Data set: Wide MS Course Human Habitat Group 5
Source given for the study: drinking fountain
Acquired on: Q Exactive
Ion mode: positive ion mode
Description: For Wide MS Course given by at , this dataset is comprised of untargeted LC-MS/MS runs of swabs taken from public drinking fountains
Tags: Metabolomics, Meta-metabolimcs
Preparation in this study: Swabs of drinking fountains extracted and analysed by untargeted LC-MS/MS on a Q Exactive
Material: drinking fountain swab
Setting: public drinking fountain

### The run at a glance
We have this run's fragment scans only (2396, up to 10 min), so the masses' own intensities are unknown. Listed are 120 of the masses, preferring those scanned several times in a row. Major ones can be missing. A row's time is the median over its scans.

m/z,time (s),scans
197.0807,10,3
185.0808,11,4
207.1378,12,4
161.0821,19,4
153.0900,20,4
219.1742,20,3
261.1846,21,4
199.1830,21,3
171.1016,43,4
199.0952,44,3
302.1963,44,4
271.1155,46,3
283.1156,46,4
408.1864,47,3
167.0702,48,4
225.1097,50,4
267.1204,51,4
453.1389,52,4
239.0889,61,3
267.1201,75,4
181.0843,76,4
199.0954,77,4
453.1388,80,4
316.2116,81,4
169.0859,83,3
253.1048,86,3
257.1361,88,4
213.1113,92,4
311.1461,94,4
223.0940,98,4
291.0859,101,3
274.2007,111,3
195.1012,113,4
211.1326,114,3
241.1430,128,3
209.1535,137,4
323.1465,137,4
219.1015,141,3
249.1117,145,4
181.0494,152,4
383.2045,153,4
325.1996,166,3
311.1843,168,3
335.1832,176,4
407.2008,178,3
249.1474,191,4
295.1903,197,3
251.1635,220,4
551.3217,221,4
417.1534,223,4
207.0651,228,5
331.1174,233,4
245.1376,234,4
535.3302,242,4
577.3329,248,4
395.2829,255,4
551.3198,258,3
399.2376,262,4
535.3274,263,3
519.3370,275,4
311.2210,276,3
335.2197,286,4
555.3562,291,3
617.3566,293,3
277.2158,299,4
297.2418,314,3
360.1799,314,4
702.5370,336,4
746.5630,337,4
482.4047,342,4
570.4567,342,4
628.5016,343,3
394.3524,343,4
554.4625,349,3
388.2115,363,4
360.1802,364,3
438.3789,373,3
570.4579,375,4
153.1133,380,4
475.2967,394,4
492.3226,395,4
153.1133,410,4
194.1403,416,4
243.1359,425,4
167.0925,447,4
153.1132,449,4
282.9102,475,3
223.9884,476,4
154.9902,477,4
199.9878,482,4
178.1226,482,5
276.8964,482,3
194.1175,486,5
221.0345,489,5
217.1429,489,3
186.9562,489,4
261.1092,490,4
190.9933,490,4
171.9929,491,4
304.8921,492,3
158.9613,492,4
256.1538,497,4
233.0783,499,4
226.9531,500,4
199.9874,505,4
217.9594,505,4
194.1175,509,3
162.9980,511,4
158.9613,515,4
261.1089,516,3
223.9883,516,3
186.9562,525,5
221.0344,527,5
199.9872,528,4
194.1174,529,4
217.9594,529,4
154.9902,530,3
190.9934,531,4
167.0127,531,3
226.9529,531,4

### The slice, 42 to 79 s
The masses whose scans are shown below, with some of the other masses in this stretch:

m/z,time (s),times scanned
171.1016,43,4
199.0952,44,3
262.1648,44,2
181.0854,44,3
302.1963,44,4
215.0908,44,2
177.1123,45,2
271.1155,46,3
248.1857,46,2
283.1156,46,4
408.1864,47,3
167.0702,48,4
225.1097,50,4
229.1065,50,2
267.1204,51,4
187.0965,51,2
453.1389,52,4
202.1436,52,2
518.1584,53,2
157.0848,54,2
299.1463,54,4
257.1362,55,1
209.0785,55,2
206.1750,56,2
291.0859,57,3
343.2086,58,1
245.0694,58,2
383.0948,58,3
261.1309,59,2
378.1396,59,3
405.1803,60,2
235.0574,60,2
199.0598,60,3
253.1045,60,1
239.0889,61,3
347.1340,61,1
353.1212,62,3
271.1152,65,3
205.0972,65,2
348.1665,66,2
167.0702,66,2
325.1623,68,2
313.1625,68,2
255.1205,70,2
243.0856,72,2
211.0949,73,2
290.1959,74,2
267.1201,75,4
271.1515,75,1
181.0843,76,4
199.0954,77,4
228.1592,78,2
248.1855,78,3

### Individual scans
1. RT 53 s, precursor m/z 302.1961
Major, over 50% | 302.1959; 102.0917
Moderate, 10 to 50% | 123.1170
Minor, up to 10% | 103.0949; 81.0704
[M+H]+ of C15H27NO5; best candidate, uncertain: CC1(C)CC(OC(=O)CCC(=O)O)CC(C)(C)N1CCO.
Assigned peaks:
- 81.0704 = C6H9+
- 102.0917 = C5H12NO+
- 123.1170 = C9H15+
- 302.1959 = precursor
Chance of each structure for C15H27NO5 [M+H]+:
- CC1(C)CC(OC(=O)CCC(=O)O)CC(C)(C)N1CCO (66%)
- CC1(C)CC(O)CC(C)(C)N1CCOC(=O)CCC(=O)O (5%)
- CCON1C(C)(C)CC(OC(=O)CCC(=O)O)CC1(C)C (4%)
- CC(O)N1C(C)(C)CC(OC(=O)CCC(=O)O)CC1(C)C (3%)
- not listed (22%)

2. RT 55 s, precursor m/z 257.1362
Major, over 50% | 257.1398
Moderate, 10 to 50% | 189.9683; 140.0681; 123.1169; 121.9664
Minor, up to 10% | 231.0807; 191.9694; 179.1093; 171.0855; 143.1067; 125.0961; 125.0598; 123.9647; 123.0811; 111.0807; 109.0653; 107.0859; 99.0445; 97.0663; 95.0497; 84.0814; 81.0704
Low-mass fragments fit 143.1067 C8H15O2+, 107.0859 C8H11+, 81.0704 C6H9+. No formula scored well. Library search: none.

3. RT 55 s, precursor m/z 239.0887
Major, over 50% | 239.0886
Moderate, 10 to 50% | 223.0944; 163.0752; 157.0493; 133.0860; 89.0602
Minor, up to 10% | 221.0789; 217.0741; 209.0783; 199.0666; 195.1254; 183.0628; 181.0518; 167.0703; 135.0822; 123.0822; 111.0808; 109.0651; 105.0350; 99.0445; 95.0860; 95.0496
Ion formula probably C10H16NaO5+. A better scan would help confirm this.
Assigned peaks:
- 89.0602 = C4H9O2+
- 95.0496 = C6H7O+
- 95.0860 = C7H11+
- 99.0445 = C5H7O2+
- 109.0651 = C7H9O+
- 111.0808 = C7H11O+
- 157.0493 = C7H9O4+ (C3H7NaO lost)
- 163.0752 = C10H11O2+
- 167.0703 = C9H11O3+
- 183.0628 = C7H12NaO4+ (C3H4O lost)
- 209.0783 = C9H14NaO4+ (CH2O lost)
- 221.0789 = C10H14NaO4+ (H2O lost)
- 239.0886 = precursor

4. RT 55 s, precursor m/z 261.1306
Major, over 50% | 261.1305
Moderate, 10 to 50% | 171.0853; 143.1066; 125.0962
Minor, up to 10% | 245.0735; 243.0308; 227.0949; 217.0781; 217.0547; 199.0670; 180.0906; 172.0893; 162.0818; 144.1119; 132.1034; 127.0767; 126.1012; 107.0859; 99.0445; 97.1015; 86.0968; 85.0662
Low-mass fragments fit 107.0859 C8H11+, 97.1015 C7H13+. No formula scored well. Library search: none.

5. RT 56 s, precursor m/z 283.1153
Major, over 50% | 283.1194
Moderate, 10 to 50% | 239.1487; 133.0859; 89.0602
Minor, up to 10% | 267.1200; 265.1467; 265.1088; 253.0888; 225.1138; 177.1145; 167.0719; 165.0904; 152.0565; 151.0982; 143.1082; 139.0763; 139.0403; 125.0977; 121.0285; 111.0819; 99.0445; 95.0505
Low-mass fragments fit 151.0982 C7H11N4+, 99.0445 C5H7O2+, 89.0602 C4H9O2+. No formula scored well. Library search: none.

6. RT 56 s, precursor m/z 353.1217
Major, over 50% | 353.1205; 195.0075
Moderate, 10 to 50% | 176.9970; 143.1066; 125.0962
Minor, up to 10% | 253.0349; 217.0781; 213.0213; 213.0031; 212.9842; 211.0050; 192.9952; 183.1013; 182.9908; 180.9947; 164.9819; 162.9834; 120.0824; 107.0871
Ion formula probably C15H22NaO8+. A better scan would help confirm this.

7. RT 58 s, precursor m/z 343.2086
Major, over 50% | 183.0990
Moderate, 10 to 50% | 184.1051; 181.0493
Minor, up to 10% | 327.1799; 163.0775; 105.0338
Ion formula probably C16H32NaO6+.
Assigned peaks:
- 105.0338 = C7H5O+
- 183.0990 = C8H16NaO3+

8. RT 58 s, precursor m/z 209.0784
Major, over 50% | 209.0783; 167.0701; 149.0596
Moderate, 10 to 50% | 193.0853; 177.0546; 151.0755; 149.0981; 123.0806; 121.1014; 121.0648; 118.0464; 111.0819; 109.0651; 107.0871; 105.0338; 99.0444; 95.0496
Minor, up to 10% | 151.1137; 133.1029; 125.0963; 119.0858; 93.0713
C9H14NaO4+; most likely C9H14O4 as [M+Na]+. No structure assigned. This ion alone may not settle the call.
Assigned peaks:
- 95.0496 = C6H7O+
- 99.0444 = C5H7O2+
- 105.0338 = C7H5O+
- 109.0651 = C7H9O+
- 121.0648 = C8H9O+
- 149.0596 = C9H9O2+
- 151.0755 = C9H11O2+
- 167.0701 = C9H11O3+
- 209.0783 = precursor

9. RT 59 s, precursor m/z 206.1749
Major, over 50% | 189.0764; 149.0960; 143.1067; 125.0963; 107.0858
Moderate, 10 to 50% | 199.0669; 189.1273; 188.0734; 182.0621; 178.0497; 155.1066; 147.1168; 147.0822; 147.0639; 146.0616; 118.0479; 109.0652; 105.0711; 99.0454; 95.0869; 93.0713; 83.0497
C10H24NO3+; most likely C10H20O3 as [M+NH4]+. No structure assigned. Some main peaks are unassigned, so the spectrum may be mixed.

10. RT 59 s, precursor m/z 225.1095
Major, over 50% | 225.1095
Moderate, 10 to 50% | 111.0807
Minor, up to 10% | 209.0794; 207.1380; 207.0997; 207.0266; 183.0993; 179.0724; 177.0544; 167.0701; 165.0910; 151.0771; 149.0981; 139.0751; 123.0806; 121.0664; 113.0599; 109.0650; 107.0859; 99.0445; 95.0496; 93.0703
Ion formula probably C10H18NaO4+. A better scan would help confirm this.
Assigned peaks:
- 93.0703 = C7H9+
- 95.0496 = C6H7O+
- 99.0445 = C5H7O2+
- 107.0859 = C8H11+
- 109.0650 = C7H9O+
- 111.0807 = C7H11O+
- 113.0599 = C6H9O2+
- 139.0751 = C8H11O2+
- 165.0910 = C10H13O2+
- 183.0993 = C8H16NaO3+ (C2H2O lost)
- 207.0997 = C10H16NaO3+ (H2O lost)
- 225.1095 = precursor

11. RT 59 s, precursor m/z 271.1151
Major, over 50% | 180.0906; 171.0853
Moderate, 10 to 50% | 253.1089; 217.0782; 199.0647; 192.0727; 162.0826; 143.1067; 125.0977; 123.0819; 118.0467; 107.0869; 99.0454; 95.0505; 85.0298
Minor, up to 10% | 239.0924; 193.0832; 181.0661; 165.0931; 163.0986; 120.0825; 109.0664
Reads as inorganic or metal-containing ion. A better scan would help confirm this.

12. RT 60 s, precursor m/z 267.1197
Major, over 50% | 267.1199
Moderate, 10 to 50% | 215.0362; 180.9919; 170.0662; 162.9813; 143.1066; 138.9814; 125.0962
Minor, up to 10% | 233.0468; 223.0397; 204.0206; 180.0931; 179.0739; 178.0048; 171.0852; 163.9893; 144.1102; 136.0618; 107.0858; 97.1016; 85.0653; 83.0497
C12H20NaO5+; most likely C12H20O5 as [M+Na]+. No structure assigned.

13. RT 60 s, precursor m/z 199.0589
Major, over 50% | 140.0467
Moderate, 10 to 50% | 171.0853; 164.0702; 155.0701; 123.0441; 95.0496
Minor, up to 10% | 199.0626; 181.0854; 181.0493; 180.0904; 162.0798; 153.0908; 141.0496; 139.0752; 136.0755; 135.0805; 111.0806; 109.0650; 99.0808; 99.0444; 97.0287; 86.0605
Tentatively Syringic acid, COc1cc(C(=O)O)cc(OC)c1O or a related isomer (C9H10O5, [M+H]+). Class: Benzene and substituted derivatives.
Assigned peaks:
- 95.0496 = C6H7O+
- 97.0287 = C5H5O2+
- 99.0444 = C5H7O2+
- 99.0808 = C6H11O+ (C3O4 lost)
- 109.0650 = C7H9O+ (C2H2O4 lost)
- 111.0806 = C7H11O+ (C2O4 lost)
- 123.0441 = C7H7O2+ (C2H4O3 lost)
- 140.0467 = C7H8O3+•
- 155.0701 = C8H11O3+ (CO2 lost)
- 181.0493 = C9H9O4+ (H2O lost)
Chance of each structure for C9H10O5 [M+H]+:
- Syringic acid, COc1cc(C(=O)O)cc(OC)c1O (27%)
- 3-Hydroxy-4,5-dimethoxybenzoic acid, COc1cc(C(=O)O)cc(O)c1OC (16%)
- not listed (57%)

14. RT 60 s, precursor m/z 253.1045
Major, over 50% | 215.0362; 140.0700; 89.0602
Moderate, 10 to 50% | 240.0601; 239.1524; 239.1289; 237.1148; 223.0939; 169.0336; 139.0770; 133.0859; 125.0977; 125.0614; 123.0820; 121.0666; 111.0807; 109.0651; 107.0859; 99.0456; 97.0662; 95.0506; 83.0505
Ion formula probably C11H18NaO5+. A better scan would help confirm this. Some main peaks are unassigned, so the spectrum may be mixed.

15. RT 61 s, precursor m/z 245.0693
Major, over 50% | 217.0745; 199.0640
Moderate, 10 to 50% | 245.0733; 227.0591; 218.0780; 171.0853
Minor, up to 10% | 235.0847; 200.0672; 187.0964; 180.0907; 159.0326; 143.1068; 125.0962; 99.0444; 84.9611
Reads as metal adduct ion.

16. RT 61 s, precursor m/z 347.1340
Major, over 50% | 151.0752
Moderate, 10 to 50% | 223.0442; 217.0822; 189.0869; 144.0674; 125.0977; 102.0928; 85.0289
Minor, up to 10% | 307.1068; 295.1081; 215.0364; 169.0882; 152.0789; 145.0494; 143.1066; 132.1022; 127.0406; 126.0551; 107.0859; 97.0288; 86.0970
Ion formula probably C15H23O9+. This ion alone may not settle the call.
Assigned peaks:
- 85.0289 = C4H5O2+
- 97.0288 = C5H5O2+
- 107.0859 = C8H11+
- 143.1066 = C8H15O2+
- 145.0494 = C6H9O4+
- 151.0752 = C9H11O2+
- 223.0442 = C7H11O8+

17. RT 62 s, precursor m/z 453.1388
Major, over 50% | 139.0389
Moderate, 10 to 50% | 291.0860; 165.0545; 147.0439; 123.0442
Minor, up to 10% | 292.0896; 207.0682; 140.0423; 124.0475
Tentatively Catechin 7-O-glucopyranoside, OCC1OC(Oc2cc(O)c3c(c2)OC(c2ccc(O)c(O)c2)C(O)C3)C(O)C(O)C1O or a related isomer (C21H24O11, [M+H]+). Class: Flavonoids.
Assigned peaks:
- 123.0442 = C7H7O2+
- 139.0389 = C7H7O3+
- 147.0439 = C9H7O2+
- 165.0545 = C9H9O3+
- 291.0860 = C15H15O6+

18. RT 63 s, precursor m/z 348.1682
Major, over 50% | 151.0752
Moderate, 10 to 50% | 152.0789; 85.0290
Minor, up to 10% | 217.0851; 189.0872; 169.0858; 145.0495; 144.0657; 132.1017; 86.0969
Low-mass fragments fit 144.0657 C6H10NO3+, 86.0969 C5H12N+, 85.0290 C4H5O2+. No formula scored well. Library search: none.

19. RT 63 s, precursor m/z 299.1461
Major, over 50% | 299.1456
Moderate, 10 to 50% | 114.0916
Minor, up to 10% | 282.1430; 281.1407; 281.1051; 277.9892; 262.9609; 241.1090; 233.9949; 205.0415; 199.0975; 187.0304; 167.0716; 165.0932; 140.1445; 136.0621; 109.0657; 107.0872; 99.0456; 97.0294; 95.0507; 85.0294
Ion formula probably C13H24NaO6+. A better scan would help confirm this.

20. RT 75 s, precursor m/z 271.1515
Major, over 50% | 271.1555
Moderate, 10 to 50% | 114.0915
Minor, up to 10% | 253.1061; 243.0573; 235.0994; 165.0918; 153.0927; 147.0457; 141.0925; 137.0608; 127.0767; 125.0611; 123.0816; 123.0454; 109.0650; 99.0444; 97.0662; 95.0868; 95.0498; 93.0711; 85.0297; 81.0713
Reads as inorganic or metal-containing ion. A better scan would help confirm this.

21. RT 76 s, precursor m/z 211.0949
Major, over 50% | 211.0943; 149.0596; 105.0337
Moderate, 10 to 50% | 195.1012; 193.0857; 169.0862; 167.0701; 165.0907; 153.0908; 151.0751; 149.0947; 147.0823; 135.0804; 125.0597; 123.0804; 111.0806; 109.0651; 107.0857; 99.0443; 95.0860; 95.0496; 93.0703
Mass differences fit H2O to 193.0857, CH2O2 to 165.0907, C2H4O2 to 151.0751. Low-mass fragments fit 169.0862 C9H13O3+, 125.0597 C7H9O2+, 111.0806 C7H11O+, 109.0651 C7H9O+, 107.0857 C8H11+, 99.0443 C5H7O2+, 95.0860 C7H11+. No formula scored well. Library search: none.

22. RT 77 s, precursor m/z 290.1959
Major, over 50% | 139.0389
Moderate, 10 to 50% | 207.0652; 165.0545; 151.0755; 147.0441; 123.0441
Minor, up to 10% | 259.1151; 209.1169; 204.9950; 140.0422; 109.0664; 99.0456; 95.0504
No formula scored well. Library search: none.

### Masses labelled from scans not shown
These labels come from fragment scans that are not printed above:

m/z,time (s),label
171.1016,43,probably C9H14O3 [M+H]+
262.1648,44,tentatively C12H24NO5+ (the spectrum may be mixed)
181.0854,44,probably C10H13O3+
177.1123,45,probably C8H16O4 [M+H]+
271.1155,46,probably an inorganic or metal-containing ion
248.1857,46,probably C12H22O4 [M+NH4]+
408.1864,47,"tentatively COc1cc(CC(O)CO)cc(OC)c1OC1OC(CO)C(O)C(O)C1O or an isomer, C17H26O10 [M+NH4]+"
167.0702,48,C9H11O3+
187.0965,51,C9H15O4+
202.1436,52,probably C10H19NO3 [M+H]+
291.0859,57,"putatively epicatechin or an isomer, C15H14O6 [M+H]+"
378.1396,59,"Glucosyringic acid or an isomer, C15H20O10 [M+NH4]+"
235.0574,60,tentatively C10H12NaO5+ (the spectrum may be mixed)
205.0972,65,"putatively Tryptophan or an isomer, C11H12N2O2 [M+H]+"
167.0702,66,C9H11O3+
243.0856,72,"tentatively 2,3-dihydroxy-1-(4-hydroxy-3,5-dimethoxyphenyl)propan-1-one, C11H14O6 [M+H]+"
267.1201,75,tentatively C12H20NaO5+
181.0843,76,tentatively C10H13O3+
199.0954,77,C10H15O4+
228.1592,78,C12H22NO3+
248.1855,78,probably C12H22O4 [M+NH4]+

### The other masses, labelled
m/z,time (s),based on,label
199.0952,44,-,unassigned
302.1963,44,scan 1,"tentatively CC1(C)CC(OC(=O)CCC(=O)O)CC(C)(C)N1CCO, C15H27NO5 [M+H]+, usually a lab contaminant"
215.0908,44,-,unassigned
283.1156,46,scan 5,unassigned
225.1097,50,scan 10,tentatively C10H18NaO4+
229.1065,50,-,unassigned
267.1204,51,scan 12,probably C12H20O5 [M+Na]+
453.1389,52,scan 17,"tentatively Catechin 7-O-glucopyranoside or an isomer, C21H24O11 [M+H]+"
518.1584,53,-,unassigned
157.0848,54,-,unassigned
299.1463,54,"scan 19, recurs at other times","tentatively C13H24NaO6+ (perhaps background, or a peak's tail)"
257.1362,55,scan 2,unassigned
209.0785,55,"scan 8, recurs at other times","probably C9H14O4 [M+Na]+ (perhaps background, or a peak's tail)"
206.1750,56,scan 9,probably C10H20O3 [M+NH4]+ (the spectrum may be mixed)
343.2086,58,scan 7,tentatively C16H32NaO6+
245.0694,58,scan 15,probably a metal adduct ion
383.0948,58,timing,probably [M+Na]+ of the molecule that gives 378.1396 (Glucosyringic acid or an isomer)
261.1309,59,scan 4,unassigned
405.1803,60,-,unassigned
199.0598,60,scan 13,"tentatively Syringic acid or an isomer, C9H10O5 [M+H]+"
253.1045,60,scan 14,tentatively C11H18NaO5+ (the spectrum may be mixed)
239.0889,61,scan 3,tentatively C10H16NaO5+
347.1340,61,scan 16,tentatively C15H23O9+
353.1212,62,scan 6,tentatively C15H22NaO8+
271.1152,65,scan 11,probably an inorganic or metal-containing ion
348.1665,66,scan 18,unassigned
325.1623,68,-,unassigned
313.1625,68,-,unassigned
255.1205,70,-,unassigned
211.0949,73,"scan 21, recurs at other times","unassigned (perhaps background, or a peak's tail)"
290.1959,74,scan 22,unassigned
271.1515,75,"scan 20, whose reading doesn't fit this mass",unassigned

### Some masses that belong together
- At 59 s, 2 masses probably come from one molecule, Glucosyringic acid or an isomer (C15H20O10): 378.1396 [M+NH4]+ and 383.0948 [M+Na]+.